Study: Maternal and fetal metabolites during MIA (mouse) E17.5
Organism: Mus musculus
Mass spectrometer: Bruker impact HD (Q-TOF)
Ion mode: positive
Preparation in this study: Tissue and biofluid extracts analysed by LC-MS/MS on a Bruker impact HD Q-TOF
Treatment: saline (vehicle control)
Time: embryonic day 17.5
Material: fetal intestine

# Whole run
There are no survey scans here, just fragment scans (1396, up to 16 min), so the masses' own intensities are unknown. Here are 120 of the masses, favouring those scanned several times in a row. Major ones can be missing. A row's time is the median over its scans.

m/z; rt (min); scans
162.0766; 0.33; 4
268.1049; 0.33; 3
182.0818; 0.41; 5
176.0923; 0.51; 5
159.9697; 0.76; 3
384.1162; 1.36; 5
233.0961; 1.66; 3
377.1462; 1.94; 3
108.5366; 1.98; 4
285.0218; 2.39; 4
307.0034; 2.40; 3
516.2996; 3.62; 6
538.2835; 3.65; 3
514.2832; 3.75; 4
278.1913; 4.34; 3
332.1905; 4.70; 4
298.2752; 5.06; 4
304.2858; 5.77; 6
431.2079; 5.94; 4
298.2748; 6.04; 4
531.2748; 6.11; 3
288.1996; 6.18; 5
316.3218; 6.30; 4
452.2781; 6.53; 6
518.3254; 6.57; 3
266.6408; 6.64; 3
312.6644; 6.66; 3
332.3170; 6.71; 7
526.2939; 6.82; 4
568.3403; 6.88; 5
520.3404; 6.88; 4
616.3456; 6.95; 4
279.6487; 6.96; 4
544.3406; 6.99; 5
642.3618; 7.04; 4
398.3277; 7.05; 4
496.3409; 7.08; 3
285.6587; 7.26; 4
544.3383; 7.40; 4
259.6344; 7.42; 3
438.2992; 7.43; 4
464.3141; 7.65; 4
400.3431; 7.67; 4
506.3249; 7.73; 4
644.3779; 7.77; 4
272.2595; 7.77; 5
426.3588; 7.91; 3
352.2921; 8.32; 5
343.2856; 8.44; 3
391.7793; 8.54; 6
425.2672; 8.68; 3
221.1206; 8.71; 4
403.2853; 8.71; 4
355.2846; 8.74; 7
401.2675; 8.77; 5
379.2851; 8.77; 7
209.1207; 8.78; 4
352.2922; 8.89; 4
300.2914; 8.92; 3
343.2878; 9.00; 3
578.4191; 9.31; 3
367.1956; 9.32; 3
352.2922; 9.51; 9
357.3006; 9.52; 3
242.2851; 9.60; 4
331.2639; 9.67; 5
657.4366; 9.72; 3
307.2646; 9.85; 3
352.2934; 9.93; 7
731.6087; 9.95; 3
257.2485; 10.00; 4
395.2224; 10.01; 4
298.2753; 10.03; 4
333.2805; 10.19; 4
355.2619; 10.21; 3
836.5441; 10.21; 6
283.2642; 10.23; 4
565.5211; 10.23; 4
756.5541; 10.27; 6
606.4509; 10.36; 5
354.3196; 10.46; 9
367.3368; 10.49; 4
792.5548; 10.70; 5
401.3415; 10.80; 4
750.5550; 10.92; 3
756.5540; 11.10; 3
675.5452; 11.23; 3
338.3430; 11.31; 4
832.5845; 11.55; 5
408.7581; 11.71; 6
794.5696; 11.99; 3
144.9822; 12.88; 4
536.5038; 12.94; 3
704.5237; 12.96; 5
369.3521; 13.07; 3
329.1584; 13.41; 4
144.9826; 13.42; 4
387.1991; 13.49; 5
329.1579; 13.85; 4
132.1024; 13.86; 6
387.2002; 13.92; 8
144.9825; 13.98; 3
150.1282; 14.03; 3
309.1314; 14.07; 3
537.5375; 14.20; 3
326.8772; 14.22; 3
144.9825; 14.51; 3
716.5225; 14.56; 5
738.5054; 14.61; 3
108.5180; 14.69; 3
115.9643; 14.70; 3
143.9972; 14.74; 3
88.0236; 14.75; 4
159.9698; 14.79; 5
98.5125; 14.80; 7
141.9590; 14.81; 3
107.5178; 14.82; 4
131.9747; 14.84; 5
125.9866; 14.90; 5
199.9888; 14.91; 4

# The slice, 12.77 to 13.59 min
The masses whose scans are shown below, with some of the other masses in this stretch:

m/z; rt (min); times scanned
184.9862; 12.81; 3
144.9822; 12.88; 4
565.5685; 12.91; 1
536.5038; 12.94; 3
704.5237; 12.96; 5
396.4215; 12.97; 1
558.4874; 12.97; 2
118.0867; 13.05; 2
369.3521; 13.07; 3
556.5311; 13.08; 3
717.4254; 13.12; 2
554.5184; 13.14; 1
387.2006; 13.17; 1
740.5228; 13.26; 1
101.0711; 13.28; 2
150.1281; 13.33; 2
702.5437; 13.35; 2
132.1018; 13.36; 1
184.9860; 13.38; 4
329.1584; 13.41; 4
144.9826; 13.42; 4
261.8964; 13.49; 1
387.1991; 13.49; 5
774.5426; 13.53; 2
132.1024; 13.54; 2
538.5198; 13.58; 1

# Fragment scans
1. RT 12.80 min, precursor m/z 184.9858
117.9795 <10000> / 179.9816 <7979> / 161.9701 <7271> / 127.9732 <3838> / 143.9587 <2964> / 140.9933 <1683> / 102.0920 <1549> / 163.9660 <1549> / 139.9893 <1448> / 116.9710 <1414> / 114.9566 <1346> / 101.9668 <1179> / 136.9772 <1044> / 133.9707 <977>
Likely inorganic or metal-containing ion. Confidence 0.80.

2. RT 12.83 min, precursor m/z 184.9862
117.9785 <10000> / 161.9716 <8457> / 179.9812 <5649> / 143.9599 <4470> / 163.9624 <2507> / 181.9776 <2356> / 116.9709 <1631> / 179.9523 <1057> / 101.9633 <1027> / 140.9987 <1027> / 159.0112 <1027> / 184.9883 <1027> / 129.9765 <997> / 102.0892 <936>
Likely inorganic or metal-containing ion. Confidence 0.80.

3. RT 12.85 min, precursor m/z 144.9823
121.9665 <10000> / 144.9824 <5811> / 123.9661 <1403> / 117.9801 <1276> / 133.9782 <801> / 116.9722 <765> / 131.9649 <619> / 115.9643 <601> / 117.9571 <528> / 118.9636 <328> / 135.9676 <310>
Likely inorganic or metal-containing ion. Confidence 0.80.

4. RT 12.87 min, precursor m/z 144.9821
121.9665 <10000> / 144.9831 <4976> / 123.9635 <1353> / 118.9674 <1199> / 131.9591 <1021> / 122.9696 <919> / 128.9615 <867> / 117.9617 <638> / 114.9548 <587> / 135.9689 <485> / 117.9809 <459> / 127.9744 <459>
Likely inorganic or metal-containing ion. Confidence 0.80.

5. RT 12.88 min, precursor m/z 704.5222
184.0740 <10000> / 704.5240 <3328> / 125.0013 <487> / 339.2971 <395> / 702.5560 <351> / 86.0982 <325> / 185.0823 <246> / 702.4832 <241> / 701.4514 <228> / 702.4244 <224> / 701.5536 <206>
phosphatidylcholine; PC 30:1; C38H74NO8P; [M+H]+. Sum composition; the individual chains are not resolved.
Peak formulas, by exact mass:
184.0740 C5H15NO4P+
704.5240 C38H75NO8P+ precursor

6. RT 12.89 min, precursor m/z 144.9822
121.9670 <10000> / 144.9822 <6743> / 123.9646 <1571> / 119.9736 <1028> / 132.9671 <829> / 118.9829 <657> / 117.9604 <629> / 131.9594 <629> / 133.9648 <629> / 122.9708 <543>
Likely inorganic or metal-containing ion. Confidence 0.80.

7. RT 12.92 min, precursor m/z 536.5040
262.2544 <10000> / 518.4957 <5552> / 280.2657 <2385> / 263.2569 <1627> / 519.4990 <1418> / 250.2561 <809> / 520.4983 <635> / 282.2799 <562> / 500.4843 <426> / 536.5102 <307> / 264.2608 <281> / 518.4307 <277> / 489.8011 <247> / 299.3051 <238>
Formula candidates: C34H66NO3+, score 0.96. The first would be C34H65NO3 as [M+H]+. If C34H66NO3+: fragments: 518.4957 C34H64NO2+, 500.4843 C34H62NO+, 282.2799 C18H36NO+, 262.2544 C18H32N+. Mass differences fit H2O to 518.4957.

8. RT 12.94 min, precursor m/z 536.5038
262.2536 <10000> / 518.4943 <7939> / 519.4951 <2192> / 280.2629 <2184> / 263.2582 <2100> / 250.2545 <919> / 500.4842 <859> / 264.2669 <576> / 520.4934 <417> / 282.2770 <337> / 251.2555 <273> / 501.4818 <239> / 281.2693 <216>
Likely formula C34H65NO3 ([M+H]+, ion C34H66NO3+). Confidence 1.00. Class: Sphingolipids.
Peak formulas, by exact mass:
250.2545 C17H32N+
262.2536 C18H32N+
280.2629 C18H34NO+
500.4842 C34H62NO+ loss of 2 H2O
518.4943 C34H64NO2+ loss of H2O

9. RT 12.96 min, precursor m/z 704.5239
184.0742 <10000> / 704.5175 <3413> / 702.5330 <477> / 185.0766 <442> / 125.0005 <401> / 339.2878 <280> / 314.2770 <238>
[M+H]+ of PC 30:1, C38H74NO8P (rule-based lipid annotation).
Peak formulas, by exact mass:
125.0005 C2H6O4P+
184.0742 C5H15NO4P+
704.5175 C38H75NO8P+ precursor

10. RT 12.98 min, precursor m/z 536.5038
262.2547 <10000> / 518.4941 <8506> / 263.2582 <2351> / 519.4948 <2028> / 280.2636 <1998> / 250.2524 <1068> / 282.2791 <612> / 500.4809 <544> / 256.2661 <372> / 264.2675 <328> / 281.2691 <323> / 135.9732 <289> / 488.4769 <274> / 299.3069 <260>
Likely formula C34H65NO3 ([M+H]+, ion C34H66NO3+). Confidence 0.99. Class: Sphingolipids.
Peak formulas, by exact mass:
250.2524 C17H32N+
262.2547 C18H32N+
280.2636 C18H34NO+
282.2791 C18H36NO+
500.4809 C34H62NO+ loss of 2 H2O
518.4941 C34H64NO2+ loss of H2O

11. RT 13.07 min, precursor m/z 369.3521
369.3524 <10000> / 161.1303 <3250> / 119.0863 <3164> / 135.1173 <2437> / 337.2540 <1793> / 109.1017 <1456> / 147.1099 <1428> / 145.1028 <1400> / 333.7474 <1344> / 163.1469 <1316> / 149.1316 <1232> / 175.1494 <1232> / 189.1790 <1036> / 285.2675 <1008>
The ion is C27H45+.

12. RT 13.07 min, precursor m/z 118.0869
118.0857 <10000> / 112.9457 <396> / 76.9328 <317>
Tentative composition C5H12NO2+. A better scan would help confirm this.

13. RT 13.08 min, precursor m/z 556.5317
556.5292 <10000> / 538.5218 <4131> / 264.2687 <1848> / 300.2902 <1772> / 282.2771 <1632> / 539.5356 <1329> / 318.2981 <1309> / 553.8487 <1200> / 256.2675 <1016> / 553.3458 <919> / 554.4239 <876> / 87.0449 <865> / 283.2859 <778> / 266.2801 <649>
A weak lead: Cer 34:0;O3, C34H69NO4, [M+H]+.

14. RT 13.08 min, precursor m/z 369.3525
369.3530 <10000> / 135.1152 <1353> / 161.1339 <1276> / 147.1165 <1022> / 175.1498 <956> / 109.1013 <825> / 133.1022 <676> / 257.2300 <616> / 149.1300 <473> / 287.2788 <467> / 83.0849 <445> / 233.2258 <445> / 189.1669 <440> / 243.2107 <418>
The ion is C27H45+.

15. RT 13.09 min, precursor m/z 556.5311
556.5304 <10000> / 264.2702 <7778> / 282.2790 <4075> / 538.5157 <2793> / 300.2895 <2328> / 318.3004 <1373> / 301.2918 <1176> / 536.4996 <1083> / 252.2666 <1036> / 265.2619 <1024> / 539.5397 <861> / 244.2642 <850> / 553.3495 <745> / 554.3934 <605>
A weak lead: Cer 34:0;O3, C34H69NO4, [M+H]+. A better scan would help confirm this. Confidence 0.59.
Peak formulas, by exact mass:
244.2642 C15H34NO+
264.2702 C18H34N+
282.2790 C18H36NO+
300.2895 C18H38NO2+
318.3004 C18H40NO3+
556.5304 C34H70NO4+ precursor

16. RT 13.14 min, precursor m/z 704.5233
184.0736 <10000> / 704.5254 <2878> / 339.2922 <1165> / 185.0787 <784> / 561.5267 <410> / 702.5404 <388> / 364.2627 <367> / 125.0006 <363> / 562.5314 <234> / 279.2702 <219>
Fragments are those of a phosphatidylcholine. Mass fits PC 30:1, C38H74NO8P, as [M+H]+.
Peak formulas, by exact mass:
184.0736 C5H15NO4P+
339.2922 C24H37N+•
561.5267 C37H69O3+
704.5254 C38H75NO8P+ precursor

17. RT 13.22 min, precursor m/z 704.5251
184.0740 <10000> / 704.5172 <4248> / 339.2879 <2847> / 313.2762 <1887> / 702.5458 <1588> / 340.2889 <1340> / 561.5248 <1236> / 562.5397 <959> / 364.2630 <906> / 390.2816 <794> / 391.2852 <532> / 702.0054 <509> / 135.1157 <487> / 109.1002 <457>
Fragments are those of a phosphatidylcholine. Mass fits PC 30:1, C38H74NO8P, as [M+H]+.
Peak formulas, by exact mass:
184.0740 C5H15NO4P+
313.2762 C22H35N+•
561.5248 C37H69O3+
704.5172 C38H75NO8P+ precursor

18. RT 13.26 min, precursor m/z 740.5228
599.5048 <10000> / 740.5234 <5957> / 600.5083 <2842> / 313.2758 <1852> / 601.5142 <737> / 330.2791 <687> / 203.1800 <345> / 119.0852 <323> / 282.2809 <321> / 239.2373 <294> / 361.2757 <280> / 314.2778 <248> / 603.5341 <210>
[M+H]+ of PE 36:4, C41H74NO8P (rule-based lipid annotation). Sum composition; the individual chains are not resolved.
Peak formulas, by exact mass:
313.2758 C19H37O3+
330.2791 C22H36NO+
599.5048 C39H67O4+
740.5234 C41H75NO8P+ precursor

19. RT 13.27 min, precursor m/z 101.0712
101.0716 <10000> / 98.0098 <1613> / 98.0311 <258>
Tentative composition C4H9N2O+. A better scan would help confirm this.

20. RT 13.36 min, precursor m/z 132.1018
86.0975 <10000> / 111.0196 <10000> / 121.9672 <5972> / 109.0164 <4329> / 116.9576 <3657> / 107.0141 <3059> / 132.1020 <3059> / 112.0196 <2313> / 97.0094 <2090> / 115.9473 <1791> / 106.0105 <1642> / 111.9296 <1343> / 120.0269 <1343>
Likely formula C6H13NO2 ([M+H]+, ion C6H14NO2+). Much of the strong signal is not assigned to this ion.

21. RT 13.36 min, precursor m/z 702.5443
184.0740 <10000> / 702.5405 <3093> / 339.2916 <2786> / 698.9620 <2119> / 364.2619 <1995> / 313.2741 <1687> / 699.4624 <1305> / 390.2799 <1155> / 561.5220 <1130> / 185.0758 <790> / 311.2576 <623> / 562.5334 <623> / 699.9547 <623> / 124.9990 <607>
The ion is C39H77NO7P+. Confidence 0.90. Class: Glycerophospholipids.
Peak formulas, by exact mass:
184.0740 C5H15NO4P+
311.2576 C19H35O3+
313.2741 C19H37O3+
339.2916 C21H39O3+
364.2619 C18H39NO4P+
562.5334 C33H73NO3P+
702.5405 C39H77NO7P+ precursor

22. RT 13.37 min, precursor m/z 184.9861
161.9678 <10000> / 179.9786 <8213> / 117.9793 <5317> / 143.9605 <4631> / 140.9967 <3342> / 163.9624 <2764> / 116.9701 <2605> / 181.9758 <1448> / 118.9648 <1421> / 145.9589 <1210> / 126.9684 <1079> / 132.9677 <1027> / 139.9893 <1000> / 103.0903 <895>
Likely inorganic or metal-containing ion. Confidence 0.80.

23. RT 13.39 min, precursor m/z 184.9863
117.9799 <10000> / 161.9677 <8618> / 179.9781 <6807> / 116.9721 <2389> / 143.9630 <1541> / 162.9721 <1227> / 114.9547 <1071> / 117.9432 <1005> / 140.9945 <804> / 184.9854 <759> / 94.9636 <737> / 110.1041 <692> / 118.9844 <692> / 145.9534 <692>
Likely inorganic or metal-containing ion. Confidence 0.80.

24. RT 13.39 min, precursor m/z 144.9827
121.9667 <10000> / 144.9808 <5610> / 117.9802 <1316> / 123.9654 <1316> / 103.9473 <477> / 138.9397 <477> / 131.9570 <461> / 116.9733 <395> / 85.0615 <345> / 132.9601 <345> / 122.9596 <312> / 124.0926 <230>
Likely inorganic or metal-containing ion. Confidence 0.80.

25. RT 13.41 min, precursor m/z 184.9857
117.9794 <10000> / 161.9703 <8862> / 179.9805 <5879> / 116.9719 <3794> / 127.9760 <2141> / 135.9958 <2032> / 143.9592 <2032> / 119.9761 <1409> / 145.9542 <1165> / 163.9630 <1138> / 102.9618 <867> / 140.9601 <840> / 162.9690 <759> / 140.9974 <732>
Likely inorganic or metal-containing ion. Confidence 0.80.

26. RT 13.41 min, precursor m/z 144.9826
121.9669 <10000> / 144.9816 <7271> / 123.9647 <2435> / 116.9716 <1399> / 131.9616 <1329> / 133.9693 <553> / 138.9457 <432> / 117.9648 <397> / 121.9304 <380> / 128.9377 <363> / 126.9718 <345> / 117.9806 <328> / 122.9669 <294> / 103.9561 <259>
Likely inorganic or metal-containing ion. Confidence 0.80.

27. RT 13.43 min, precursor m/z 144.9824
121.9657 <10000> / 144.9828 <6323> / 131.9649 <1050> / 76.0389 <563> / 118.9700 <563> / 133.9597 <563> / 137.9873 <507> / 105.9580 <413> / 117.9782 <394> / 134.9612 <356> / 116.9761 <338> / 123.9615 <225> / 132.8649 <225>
Likely inorganic or metal-containing ion. Confidence 0.80.

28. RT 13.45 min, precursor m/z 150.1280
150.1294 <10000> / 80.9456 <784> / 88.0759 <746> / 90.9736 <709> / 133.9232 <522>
Tentative composition C10H16N+.

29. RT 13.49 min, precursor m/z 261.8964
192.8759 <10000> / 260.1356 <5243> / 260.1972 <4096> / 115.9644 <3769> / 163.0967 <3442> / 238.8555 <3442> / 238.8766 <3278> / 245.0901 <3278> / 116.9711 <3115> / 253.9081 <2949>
Likely inorganic or metal-containing ion. Confidence 0.65.

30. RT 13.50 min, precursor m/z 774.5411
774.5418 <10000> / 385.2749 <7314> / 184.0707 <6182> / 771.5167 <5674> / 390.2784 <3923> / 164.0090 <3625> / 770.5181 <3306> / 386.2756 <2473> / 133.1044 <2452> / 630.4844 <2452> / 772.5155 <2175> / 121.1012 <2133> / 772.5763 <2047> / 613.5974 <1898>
The ion is C45H77NO7P+. A better scan would help confirm this.

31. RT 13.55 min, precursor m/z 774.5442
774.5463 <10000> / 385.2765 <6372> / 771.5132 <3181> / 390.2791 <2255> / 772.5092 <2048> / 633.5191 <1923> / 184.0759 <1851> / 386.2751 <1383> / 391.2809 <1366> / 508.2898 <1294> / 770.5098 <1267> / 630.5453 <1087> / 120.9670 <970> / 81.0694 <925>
The ion is C45H77NO7P+. Confidence 0.99. Class: Glycerophospholipids.
Peak formulas, by exact mass:
81.0694 C6H9+
184.0759 C12H10NO+
630.5453 C40H72NO4+
774.5463 C45H77NO7P+ precursor

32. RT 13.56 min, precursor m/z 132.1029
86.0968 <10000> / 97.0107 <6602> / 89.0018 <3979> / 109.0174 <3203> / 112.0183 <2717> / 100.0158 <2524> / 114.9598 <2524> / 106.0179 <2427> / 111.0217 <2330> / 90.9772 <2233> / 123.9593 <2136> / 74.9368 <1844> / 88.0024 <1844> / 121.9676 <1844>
Likely formula C6H13NO2 ([M+H]+, ion C6H14NO2+). Much of the strong signal is not assigned to this ion.

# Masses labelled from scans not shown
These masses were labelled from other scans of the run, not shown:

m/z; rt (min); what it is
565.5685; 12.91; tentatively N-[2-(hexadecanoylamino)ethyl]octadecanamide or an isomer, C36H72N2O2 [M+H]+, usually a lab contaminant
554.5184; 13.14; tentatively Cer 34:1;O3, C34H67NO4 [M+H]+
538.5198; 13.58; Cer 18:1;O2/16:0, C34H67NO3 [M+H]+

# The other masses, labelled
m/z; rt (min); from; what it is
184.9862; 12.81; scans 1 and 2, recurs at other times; probably an inorganic or metal-containing ion (perhaps background, or a peak's tail)
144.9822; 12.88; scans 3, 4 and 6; probably an inorganic or metal-containing ion
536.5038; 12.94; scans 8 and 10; probably C34H65NO3 [M+H]+
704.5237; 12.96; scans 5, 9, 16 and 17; PC 30:1, C38H74NO8P [M+H]+
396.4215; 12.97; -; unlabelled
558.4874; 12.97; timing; probably [M+Na]+ of the molecule that gives 536.5038 (C34H65NO3)
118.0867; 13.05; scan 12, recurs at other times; tentatively C5H12NO2+ (perhaps background, or a peak's tail)
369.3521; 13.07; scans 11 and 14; probably C27H45+
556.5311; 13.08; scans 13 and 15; tentatively Cer 34:0;O3, C34H69NO4 [M+H]+
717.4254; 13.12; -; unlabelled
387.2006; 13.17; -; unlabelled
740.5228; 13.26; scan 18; PE 36:4, C41H74NO8P [M+H]+
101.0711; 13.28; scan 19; tentatively C4H9N2O+
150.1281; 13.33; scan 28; tentatively C10H16N+
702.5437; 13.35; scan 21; C39H77NO7P+
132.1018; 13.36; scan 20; probably C6H13NO2 [M+H]+ (the spectrum may be mixed)
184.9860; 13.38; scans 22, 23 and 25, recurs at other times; probably an inorganic or metal-containing ion (perhaps background, or a peak's tail)
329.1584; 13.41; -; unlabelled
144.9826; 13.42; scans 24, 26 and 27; probably an inorganic or metal-containing ion
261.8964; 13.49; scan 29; probably an inorganic or metal-containing ion
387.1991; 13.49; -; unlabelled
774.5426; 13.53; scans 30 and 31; probably C45H77NO7P+
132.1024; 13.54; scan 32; probably C6H13NO2 [M+H]+ (the spectrum may be mixed)

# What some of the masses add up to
- At 12.94 min, 2 masses probably come from one molecule, C34H65NO3: 536.5038 [M+H]+ and 558.4874 [M+Na]+.